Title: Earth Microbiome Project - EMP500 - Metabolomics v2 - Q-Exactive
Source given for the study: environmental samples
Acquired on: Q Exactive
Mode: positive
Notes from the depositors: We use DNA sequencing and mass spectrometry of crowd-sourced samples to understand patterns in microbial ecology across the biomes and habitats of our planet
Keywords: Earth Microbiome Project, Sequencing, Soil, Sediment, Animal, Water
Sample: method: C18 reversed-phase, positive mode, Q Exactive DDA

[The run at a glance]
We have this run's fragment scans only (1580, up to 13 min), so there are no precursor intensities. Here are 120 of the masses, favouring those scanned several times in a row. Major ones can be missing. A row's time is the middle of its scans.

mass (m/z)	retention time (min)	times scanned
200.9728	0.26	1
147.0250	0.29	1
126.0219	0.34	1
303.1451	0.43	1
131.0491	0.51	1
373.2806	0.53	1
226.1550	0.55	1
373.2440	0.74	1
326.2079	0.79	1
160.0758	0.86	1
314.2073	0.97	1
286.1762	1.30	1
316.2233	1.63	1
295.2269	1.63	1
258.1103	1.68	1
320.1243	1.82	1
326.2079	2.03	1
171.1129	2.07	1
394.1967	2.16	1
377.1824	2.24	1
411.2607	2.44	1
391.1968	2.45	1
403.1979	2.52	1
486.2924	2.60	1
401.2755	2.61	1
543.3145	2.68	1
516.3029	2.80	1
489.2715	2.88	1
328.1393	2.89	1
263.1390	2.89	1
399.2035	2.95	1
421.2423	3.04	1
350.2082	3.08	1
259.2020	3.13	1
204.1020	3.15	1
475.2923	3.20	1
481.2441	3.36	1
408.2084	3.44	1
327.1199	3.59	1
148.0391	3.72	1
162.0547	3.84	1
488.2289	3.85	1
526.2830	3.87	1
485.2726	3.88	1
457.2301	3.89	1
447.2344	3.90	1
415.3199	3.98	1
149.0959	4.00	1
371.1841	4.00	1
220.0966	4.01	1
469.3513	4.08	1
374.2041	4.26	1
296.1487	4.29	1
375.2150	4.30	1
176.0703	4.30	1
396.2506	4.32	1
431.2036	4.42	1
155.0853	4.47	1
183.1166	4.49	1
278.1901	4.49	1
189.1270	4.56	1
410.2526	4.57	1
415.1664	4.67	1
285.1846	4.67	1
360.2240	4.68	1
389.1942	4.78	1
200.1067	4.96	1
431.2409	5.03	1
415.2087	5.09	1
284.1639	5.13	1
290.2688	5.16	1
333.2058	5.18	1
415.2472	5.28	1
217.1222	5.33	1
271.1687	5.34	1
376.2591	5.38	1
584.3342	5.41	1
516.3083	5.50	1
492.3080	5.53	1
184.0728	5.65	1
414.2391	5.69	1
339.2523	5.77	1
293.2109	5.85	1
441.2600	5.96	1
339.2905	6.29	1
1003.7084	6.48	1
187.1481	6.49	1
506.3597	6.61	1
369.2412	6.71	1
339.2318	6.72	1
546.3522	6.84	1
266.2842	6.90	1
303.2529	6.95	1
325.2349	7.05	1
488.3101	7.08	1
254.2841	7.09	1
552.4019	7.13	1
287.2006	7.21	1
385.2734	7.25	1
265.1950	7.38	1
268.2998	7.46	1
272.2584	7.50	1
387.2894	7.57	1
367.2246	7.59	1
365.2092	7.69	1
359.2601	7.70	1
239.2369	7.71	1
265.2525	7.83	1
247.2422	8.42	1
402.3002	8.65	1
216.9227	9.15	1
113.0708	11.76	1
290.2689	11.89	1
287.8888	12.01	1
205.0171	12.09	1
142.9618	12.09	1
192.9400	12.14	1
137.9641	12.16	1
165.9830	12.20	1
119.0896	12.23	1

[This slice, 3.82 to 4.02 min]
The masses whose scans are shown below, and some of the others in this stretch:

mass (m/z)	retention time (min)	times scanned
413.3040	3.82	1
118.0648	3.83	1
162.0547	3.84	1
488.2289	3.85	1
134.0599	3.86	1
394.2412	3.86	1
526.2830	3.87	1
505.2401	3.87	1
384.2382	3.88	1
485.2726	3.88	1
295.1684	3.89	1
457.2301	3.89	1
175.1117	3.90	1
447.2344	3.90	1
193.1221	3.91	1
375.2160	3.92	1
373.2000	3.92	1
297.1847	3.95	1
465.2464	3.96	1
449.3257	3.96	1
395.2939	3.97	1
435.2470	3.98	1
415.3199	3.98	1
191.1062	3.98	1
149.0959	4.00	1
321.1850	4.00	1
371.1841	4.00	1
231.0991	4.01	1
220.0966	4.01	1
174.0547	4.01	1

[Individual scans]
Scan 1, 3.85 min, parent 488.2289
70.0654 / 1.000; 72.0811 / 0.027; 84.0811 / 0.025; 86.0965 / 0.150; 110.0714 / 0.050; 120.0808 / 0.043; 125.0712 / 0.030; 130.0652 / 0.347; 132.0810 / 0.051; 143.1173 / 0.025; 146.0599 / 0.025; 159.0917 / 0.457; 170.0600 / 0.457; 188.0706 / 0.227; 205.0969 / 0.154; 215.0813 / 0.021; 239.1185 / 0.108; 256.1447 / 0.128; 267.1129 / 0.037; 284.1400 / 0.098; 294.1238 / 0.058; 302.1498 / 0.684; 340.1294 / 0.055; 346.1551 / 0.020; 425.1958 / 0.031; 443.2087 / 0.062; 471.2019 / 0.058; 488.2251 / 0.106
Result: Likely NC(Cc1c[nH]c2ccccc12)C(=O)N1CCCC1C(=O)NC(Cc1c[nH]c2ccccc12)C(=O)O or a close isomer (C27H29N5O4, [M+H]+). Estimated probability 0.73.
Peak assignments: 70.0654: C4H8N+ | 86.0965: C5H12N+ | 110.0714: C5H8N3+ | 120.0808: C8H10N+ | 130.0652: C9H8N+ | 132.0810: C9H10N+ | 159.0917: C10H11N2+ | 170.0600: C11H8NO+ | 188.0706: C11H10NO2+ | 205.0969: C11H13N2O2+ | 239.1185: C15H15N2O+ | 256.1447: C15H18N3O+ | 284.1400: C16H18N3O2+ | 294.1238: C17H16N3O2+ | 302.1498: C16H20N3O3+ | 340.1294: C18H18N3O4+ | 443.2087: C26H27N4O3+ | 471.2019: C27H27N4O4+ | 488.2251: C27H30N5O4+ precursor

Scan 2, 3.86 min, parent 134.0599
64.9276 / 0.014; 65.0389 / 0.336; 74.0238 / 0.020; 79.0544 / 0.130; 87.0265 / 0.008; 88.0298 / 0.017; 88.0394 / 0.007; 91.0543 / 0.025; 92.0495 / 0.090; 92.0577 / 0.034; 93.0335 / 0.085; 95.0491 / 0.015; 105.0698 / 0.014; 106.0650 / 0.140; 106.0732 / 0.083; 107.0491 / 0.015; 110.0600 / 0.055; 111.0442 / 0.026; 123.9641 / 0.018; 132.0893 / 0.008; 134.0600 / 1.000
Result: Composition C8H8NO+; not identified further. May be an in-source fragment. Estimated probability 1.00.
Peak assignments: 65.0389: C5H5+ | 79.0544: C6H7+ | 91.0543: C7H7+ | 92.0495: C6H6N+ | 93.0335: C6H5O+ | 95.0491: C6H7O+ | 106.0650: C7H8N+ | 107.0491: C7H7O+ | 134.0600: C8H8NO+ precursor

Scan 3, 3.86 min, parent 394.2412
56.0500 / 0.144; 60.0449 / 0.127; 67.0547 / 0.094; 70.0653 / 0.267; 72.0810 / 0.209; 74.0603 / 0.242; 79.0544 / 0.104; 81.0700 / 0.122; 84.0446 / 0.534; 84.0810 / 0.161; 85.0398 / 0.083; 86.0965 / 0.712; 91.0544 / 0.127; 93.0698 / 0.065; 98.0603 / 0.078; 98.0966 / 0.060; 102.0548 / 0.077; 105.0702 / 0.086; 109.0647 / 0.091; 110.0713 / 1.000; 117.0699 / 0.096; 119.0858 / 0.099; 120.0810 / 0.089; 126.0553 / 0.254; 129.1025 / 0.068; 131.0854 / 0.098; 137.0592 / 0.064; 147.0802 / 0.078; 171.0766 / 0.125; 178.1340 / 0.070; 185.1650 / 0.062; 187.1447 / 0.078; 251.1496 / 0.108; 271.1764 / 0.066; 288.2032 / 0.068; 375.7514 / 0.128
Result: Fragments with one fitting formula: 171.0766 C7H11N2O3+, 131.0854 C10H11+, 129.1025 C6H13N2O+, 126.0553 C6H8NO2+, 120.0810 C8H10N+, 119.0858 C9H11+, 117.0699 C9H9+, 110.0713 C5H8N3+, 109.0647 C7H9O+, 105.0702 C8H9+, 102.0548 C4H8NO2+, 98.0966 C6H12N+, 98.0603 C5H8NO+, 93.0698 C7H9+, 91.0544 C7H7+, 86.0965 C5H12N+, 85.0398 C3H5N2O+, 84.0810 C5H10N+, 84.0446 C4H6NO+, 81.0700 C6H9+, 79.0544 C6H7+, 74.0603 C3H8NO+, 72.0810 C4H10N+, 70.0653 C4H8N+, 67.0547 C5H7+, 60.0449 C2H6NO+, 56.0500 C3H6N+. Often a marker: 110.0713 (histidine immonium), 86.0965 (leucine or isoleucine immonium), 84.0810 (lysine or pipecolate immonium); isomers are possible. No confident formula. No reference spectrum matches.

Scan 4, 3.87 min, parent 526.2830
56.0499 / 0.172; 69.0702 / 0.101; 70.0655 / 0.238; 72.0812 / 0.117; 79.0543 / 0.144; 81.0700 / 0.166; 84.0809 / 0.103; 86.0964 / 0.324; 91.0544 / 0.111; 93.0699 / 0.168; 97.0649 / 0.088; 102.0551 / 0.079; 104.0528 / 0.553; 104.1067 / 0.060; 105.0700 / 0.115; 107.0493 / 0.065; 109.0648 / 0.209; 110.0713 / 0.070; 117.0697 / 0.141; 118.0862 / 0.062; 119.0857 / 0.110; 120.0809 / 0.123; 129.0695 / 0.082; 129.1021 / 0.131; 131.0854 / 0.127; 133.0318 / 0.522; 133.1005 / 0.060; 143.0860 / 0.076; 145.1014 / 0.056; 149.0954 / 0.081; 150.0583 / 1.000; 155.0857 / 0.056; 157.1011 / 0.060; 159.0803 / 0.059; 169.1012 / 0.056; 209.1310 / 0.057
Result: Tentative composition C27H44NO7S+. Estimated probability 0.67.
Peak assignments: 56.0499: C3H6N+ | 69.0702: C5H9+ | 70.0655: C4H8N+ | 72.0812: C4H10N+ | 79.0543: C6H7+ | 81.0700: C6H9+ | 84.0809: C5H10N+ | 86.0964: C5H12N+ | 91.0544: C7H7+ | 93.0699: C7H9+ | 97.0649: C6H9O+ | 102.0551: C4H8NO2+ | 104.0528: C4H10NS+ | 104.1067: C5H14NO+ | 105.0700: C8H9+ | 107.0493: C7H7O+ | 109.0648: C7H9O+ | 117.0697: C9H9+ | 118.0862: C5H12NO2+ | 119.0857: C9H11+ | 120.0809: C8H10N+ | 129.0695: C10H9+ | 131.0854: C10H11+ | 133.0318: C5H9O2S+ | 133.1005: C10H13+ | 143.0860: C11H11+ | 145.1014: C11H13+ | 149.0954: C10H13O+ | 150.0583: C5H12NO2S+ | 155.0857: C12H11+ | 157.1011: C12H13+ | 159.0803: C11H11O+ | 169.1012: C13H13+

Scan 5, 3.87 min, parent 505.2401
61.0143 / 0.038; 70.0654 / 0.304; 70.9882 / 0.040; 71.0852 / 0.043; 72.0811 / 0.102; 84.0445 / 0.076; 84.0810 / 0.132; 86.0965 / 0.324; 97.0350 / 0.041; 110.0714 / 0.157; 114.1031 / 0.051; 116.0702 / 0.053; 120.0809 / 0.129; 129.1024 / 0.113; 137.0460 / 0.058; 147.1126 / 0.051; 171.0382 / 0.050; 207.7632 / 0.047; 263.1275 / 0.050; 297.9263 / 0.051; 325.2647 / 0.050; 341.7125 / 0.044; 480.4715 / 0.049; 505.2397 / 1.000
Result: Fragments with one fitting formula: 147.1126 C6H15N2O2+, 137.0460 C5H5N4O+, 129.1024 C6H13N2O+, 120.0809 C8H10N+, 116.0702 C5H10NO2+, 110.0714 C5H8N3+, 86.0965 C5H12N+, 84.0810 C5H10N+, 84.0445 C4H6NO+, 72.0811 C4H10N+, 71.0852 C5H11+, 70.0654 C4H8N+. Often a marker: 120.0809 (phenylalanine immonium), 110.0714 (histidine immonium), 86.0965 (leucine or isoleucine immonium); isomers are possible. Candidate ion formulas, none certain: C23H33N6O7+, score 0.09. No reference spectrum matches.

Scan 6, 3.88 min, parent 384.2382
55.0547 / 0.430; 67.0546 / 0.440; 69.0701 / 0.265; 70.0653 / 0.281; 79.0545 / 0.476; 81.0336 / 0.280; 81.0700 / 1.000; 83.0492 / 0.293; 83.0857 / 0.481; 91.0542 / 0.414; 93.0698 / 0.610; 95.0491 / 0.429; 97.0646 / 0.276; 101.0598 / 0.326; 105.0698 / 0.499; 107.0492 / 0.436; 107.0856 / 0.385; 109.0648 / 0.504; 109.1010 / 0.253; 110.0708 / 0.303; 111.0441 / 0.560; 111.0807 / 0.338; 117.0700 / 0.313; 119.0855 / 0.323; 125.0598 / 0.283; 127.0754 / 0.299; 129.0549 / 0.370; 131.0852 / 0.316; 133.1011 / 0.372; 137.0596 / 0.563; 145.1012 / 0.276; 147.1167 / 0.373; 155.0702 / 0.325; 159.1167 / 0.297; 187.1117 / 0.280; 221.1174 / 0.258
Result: Composition C20H34NO6+; not identified further. Estimated probability 1.00.
Peak assignments: 55.0547: C4H7+ | 67.0546: C5H7+ | 69.0701: C5H9+ | 79.0545: C6H7+ | 81.0336: C5H5O+ | 81.0700: C6H9+ | 83.0492: C5H7O+ | 83.0857: C6H11+ | 91.0542: C7H7+ | 93.0698: C7H9+ | 95.0491: C6H7O+ | 97.0646: C6H9O+ | 101.0598: C5H9O2+ | 105.0698: C8H9+ | 107.0492: C7H7O+ | 107.0856: C8H11+ | 109.0648: C7H9O+ | 109.1010: C8H13+ | 111.0441: C6H7O2+ | 111.0807: C7H11O+ | 117.0700: C9H9+ | 119.0855: C9H11+ | 125.0598: C7H9O2+ | 127.0754: C7H11O2+ | 129.0549: C6H9O3+ | 131.0852: C10H11+ | 133.1011: C10H13+ | 137.0596: C8H9O2+ | 145.1012: C11H13+ | 147.1167: C11H15+ | 155.0702: C8H11O3+ | 159.1167: C12H15+ | 187.1117: C13H15O+ | 221.1174: C13H17O3+

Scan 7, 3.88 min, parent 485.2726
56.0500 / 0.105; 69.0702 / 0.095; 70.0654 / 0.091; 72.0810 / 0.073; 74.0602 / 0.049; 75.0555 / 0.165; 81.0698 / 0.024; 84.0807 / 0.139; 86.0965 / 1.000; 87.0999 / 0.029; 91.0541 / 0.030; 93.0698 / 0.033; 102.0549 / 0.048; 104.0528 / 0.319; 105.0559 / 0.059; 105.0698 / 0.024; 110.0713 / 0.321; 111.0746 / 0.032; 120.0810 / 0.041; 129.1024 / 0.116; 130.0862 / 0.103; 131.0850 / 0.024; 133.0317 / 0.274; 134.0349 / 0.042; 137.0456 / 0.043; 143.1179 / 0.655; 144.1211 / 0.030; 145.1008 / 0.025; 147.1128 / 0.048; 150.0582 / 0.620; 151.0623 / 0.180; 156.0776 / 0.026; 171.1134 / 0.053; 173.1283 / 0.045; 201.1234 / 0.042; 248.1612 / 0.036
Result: Fragments with one fitting formula: 143.1179 C7H15N2O+, 130.0862 C6H12NO2+, 129.1024 C6H13N2O+, 110.0713 C5H8N3+, 86.0965 C5H12N+, 84.0807 C5H10N+, 75.0555 C2H7N2O+, 72.0810 C4H10N+, 70.0654 C4H8N+, 69.0702 C5H9+, 56.0500 C3H6N+. Often a marker: 110.0713 (histidine immonium), 86.0965 (leucine or isoleucine immonium); isomers are possible. No confident formula. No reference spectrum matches.

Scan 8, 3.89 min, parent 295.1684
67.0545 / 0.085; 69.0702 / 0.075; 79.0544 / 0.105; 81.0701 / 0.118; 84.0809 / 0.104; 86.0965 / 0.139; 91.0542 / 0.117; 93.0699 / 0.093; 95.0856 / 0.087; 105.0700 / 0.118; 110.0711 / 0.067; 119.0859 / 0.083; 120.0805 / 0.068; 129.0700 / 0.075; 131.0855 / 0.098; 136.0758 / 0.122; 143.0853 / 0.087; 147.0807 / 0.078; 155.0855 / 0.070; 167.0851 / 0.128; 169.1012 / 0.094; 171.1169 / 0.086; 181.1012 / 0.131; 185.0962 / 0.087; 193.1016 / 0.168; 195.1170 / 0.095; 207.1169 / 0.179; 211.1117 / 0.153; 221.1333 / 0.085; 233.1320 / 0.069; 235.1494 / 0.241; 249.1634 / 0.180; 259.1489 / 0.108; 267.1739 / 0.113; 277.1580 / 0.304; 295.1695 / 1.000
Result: Mass differences fit H2O to 277.1580, CO to 267.1739, CH2O2 to 249.1634. Fragments with one fitting formula: 171.1169 C13H15+, 169.1012 C13H13+, 155.0855 C12H11+, 143.0853 C11H11+, 131.0855 C10H11+, 129.0700 C10H9+, 120.0805 C8H10N+, 119.0859 C9H11+, 110.0711 C5H8N3+, 105.0700 C8H9+, 95.0856 C7H11+, 93.0699 C7H9+, 91.0542 C7H7+, 86.0965 C5H12N+, 84.0809 C5H10N+, 81.0701 C6H9+, 79.0544 C6H7+, 69.0702 C5H9+, 67.0545 C5H7+. Often a marker: 120.0805 (phenylalanine immonium), 110.0711 (histidine immonium), 91.0542 (benzyl or tropylium); isomers are possible. No confident formula. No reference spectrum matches.

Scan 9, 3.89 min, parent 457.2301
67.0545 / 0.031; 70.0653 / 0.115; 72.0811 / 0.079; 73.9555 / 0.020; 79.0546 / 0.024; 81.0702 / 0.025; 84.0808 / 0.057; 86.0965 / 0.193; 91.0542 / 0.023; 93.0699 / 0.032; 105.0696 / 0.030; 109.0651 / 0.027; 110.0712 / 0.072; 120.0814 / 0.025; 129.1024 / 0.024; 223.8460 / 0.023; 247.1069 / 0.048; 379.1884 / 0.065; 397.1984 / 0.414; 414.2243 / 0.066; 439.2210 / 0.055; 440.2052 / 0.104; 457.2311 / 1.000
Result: Mass differences fit HNCO to 414.2243. Fragments with one fitting formula: 129.1024 C6H13N2O+, 110.0712 C5H8N3+, 109.0651 C7H9O+, 105.0696 C8H9+, 93.0699 C7H9+, 91.0542 C7H7+, 86.0965 C5H12N+, 84.0808 C5H10N+, 81.0702 C6H9+, 79.0546 C6H7+, 72.0811 C4H10N+, 70.0653 C4H8N+, 67.0545 C5H7+. Often a marker: 110.0712 (histidine immonium), 86.0965 (leucine or isoleucine immonium), 70.0653 (proline immonium); isomers are possible. Candidate ion formulas, none certain: C23H34N2NaO6+, score 0.37. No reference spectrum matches.

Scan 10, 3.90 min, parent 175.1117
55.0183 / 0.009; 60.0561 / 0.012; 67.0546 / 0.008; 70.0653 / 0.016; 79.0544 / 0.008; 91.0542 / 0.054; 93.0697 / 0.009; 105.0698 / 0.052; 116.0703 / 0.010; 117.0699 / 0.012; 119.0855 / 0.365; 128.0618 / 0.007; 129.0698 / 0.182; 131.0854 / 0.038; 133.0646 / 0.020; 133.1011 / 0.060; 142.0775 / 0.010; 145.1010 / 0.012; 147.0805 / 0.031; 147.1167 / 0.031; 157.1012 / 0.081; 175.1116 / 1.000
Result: Composition C12H15O+; not identified further. Estimated probability 1.00.
Peak assignments: 91.0542: C7H7+ | 105.0698: C8H9+ | 119.0855: C9H11+ | 129.0698: C10H9+ | 131.0854: C10H11+ | 133.0646: C9H9O+ | 133.1011: C10H13+ | 147.0805: C10H11O+ | 147.1167: C11H15+ | 157.1012: C12H13+ | 175.1116: C12H15O+ precursor

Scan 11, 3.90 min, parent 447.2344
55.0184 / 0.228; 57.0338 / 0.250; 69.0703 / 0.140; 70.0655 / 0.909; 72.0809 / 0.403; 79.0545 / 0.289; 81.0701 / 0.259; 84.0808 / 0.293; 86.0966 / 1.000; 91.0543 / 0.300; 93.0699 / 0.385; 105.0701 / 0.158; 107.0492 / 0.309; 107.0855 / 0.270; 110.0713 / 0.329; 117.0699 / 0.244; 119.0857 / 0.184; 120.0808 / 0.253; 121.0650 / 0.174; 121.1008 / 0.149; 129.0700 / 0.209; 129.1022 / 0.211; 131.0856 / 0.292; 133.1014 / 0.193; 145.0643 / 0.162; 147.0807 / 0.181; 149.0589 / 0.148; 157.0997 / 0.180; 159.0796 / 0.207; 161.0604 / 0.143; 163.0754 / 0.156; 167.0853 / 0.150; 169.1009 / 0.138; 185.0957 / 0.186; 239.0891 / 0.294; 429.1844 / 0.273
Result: Fragments with one fitting formula: 169.1009 C13H13+, 133.1014 C10H13+, 131.0856 C10H11+, 129.1022 C6H13N2O+, 129.0700 C10H9+, 121.1008 C9H13+, 121.0650 C8H9O+, 120.0808 C8H10N+, 119.0857 C9H11+, 117.0699 C9H9+, 110.0713 C5H8N3+, 107.0855 C8H11+, 107.0492 C7H7O+, 105.0701 C8H9+, 93.0699 C7H9+, 91.0543 C7H7+, 86.0966 C5H12N+, 84.0808 C5H10N+, 81.0701 C6H9+, 79.0545 C6H7+, 72.0809 C4H10N+, 70.0655 C4H8N+, 69.0703 C5H9+, 57.0338 C3H5O+, 55.0184 C3H3O+. Often a marker: 120.0808 (phenylalanine immonium), 110.0713 (histidine immonium), 91.0543 (benzyl or tropylium); isomers are possible. Candidate ion formulas, none certain: C20H35N2O9+, score 0.11. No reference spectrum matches.

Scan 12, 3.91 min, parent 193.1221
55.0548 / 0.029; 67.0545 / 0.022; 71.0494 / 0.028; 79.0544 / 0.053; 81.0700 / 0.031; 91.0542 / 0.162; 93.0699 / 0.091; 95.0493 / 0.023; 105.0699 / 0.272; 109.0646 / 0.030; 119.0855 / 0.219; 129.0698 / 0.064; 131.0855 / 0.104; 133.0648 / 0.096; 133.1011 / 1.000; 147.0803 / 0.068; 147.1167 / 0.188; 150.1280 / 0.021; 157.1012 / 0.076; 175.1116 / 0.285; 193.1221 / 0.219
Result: Composition C12H17O2+; not identified further. Estimated probability 1.00.
Peak assignments: 79.0544: C6H7+ | 91.0542: C7H7+ | 93.0699: C7H9+ | 105.0699: C8H9+ | 119.0855: C9H11+ | 129.0698: C10H9+ | 131.0855: C10H11+ | 133.0648: C9H9O+ | 133.1011: C10H13+ | 147.0803: C10H11O+ | 147.1167: C11H15+ | 157.1012: C12H13+ | 175.1116: C12H15O+ | 193.1221: C12H17O2+ precursor

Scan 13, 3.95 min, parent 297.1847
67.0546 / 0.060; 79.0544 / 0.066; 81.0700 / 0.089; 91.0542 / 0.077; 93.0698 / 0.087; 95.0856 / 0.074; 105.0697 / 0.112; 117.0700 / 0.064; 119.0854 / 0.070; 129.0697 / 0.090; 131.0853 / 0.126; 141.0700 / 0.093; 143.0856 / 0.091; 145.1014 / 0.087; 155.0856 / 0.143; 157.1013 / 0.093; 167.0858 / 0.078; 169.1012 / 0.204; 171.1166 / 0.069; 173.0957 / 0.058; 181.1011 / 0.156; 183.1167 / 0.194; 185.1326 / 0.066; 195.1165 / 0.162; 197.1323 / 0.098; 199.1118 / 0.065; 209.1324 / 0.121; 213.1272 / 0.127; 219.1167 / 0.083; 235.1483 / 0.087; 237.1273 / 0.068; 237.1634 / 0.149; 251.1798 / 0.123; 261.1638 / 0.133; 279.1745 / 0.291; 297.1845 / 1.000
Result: Composition C20H25O2+; not identified further. Estimated probability 1.00.
Peak assignments: 67.0546: C5H7+ | 79.0544: C6H7+ | 81.0700: C6H9+ | 91.0542: C7H7+ | 93.0698: C7H9+ | 95.0856: C7H11+ | 105.0697: C8H9+ | 117.0700: C9H9+ | 119.0854: C9H11+ | 129.0697: C10H9+ | 131.0853: C10H11+ | 141.0700: C11H9+ | 143.0856: C11H11+ | 145.1014: C11H13+ | 155.0856: C12H11+ | 157.1013: C12H13+ | 167.0858: C13H11+ | 169.1012: C13H13+ | 171.1166: C13H15+ | 173.0957: C12H13O+ | 181.1011: C14H13+ | 183.1167: C14H15+ | 185.1326: C14H17+ | 195.1165: C15H15+ | 197.1323: C15H17+ | 199.1118: C14H15O+ | 209.1324: C16H17+ | 213.1272: C15H17O+ | 219.1167: C17H15+ | 235.1483: C18H19+ | 237.1273: C17H17O+ | 237.1634: C18H21+ | 251.1798: C19H23+ | 261.1638: C20H21+ | 279.1745: C20H23O+ | 297.1845: C20H25O2+ precursor

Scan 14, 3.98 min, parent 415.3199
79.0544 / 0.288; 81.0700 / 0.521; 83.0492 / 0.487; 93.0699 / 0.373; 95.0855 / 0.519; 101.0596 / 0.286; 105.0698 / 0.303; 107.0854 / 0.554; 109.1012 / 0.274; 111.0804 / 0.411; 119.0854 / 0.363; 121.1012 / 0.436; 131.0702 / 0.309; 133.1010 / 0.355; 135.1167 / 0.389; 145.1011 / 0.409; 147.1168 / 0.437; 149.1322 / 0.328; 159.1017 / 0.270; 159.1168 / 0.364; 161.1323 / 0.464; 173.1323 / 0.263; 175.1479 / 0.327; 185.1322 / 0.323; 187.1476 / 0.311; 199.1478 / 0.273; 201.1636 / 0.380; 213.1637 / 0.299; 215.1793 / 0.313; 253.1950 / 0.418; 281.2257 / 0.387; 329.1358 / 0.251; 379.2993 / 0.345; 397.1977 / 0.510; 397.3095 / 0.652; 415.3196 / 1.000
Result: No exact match. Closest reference: 24-oxocholesterol (LMST01010133), CC(C)C(=O)CCC(C)C1CCC2C3CC=C4CC(O)CCC4(C)C3CCC12C ([M+H-H2O]+ 383.3308), shifted by +31.9898 (+O2). (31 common, 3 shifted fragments) That gives C27H43O3+. The formula is firmer than the structure.
Peak assignments: 79.0544: C6H7+ | 81.0700: C6H9+ | 93.0699: C7H9+ | 95.0855: C7H11+ | 101.0596: C5H9O2+ | 105.0698: C8H9+ | 107.0854: C8H11+ | 109.1012: C8H13+ | 119.0854: C9H11+ | 121.1012: C9H13+ | 133.1010: C10H13+ | 135.1167: C10H15+ | 145.1011: C11H13+ | 147.1168: C11H15+ | 149.1322: C11H17+ | 159.1017: C8H15O3+ | 159.1168: C12H15+ | 161.1323: C12H17+ | 173.1323: C13H17+ | 175.1479: C13H19+ | 185.1322: C14H17+ | 187.1476: C14H19+ | 199.1478: C15H19+ | 201.1636: C15H21+ | 213.1637: C16H21+ | 215.1793: C16H23+ | 253.1950: C19H25+ | 397.3095: C27H41O2+ | 415.3196: C27H43O3+ precursor

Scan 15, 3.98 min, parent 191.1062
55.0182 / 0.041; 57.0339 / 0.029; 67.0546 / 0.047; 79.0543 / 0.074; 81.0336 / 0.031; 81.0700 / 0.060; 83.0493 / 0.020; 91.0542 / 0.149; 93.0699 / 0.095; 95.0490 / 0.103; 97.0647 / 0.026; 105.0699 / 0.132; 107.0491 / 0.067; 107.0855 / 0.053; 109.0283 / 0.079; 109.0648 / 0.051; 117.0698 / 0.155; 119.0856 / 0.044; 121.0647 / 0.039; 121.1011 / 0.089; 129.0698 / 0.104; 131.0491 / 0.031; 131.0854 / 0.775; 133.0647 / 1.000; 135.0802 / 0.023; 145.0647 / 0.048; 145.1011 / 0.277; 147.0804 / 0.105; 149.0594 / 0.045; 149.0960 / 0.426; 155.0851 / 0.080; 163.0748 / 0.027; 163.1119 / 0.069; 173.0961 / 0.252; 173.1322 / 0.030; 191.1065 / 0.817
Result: Composition C12H15O2+; not identified further. Estimated probability 1.00.
Peak assignments: 55.0182: C3H3O+ | 67.0546: C5H7+ | 79.0543: C6H7+ | 81.0700: C6H9+ | 91.0542: C7H7+ | 93.0699: C7H9+ | 95.0490: C6H7O+ | 105.0699: C8H9+ | 107.0491: C7H7O+ | 107.0855: C8H11+ | 109.0283: C6H5O2+ | 109.0648: C7H9O+ | 117.0698: C9H9+ | 119.0856: C9H11+ | 121.1011: C9H13+ | 129.0698: C10H9+ | 131.0854: C10H11+ | 133.0647: C9H9O+ | 145.0647: C10H9O+ | 145.1011: C11H13+ | 147.0804: C10H11O+ | 149.0594: C9H9O2+ | 149.0960: C10H13O+ | 155.0851: C12H11+ | 163.1119: C11H15O+ | 173.0961: C12H13O+ | 191.1065: C12H15O2+ precursor

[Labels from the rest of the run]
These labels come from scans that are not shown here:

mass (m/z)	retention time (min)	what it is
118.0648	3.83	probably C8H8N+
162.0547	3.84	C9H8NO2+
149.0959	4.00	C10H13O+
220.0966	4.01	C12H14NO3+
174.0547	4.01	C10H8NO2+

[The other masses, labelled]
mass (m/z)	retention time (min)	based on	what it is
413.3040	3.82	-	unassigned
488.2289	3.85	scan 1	likely NC(Cc1c[nH]c2ccccc12)C(=O)N1CCCC1C(=O)NC(Cc1c[nH]c2ccccc12)C(=O)O or an isomer, C27H29N5O4 [M+H]+
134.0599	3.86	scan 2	C8H8NO+
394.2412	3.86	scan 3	unassigned
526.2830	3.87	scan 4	tentatively C27H44NO7S+
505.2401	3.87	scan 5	unassigned
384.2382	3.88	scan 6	C20H34NO6+
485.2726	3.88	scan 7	unassigned
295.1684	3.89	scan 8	unassigned
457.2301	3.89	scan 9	unassigned
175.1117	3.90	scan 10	C12H15O+
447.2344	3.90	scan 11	unassigned
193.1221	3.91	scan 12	C12H17O2+
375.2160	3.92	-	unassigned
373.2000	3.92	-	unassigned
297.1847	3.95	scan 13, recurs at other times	C20H25O2+ (perhaps background, or a peak's tail)
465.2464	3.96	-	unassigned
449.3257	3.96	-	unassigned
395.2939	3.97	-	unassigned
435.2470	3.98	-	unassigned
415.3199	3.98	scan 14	C27H43O3+
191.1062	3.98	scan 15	C12H15O2+
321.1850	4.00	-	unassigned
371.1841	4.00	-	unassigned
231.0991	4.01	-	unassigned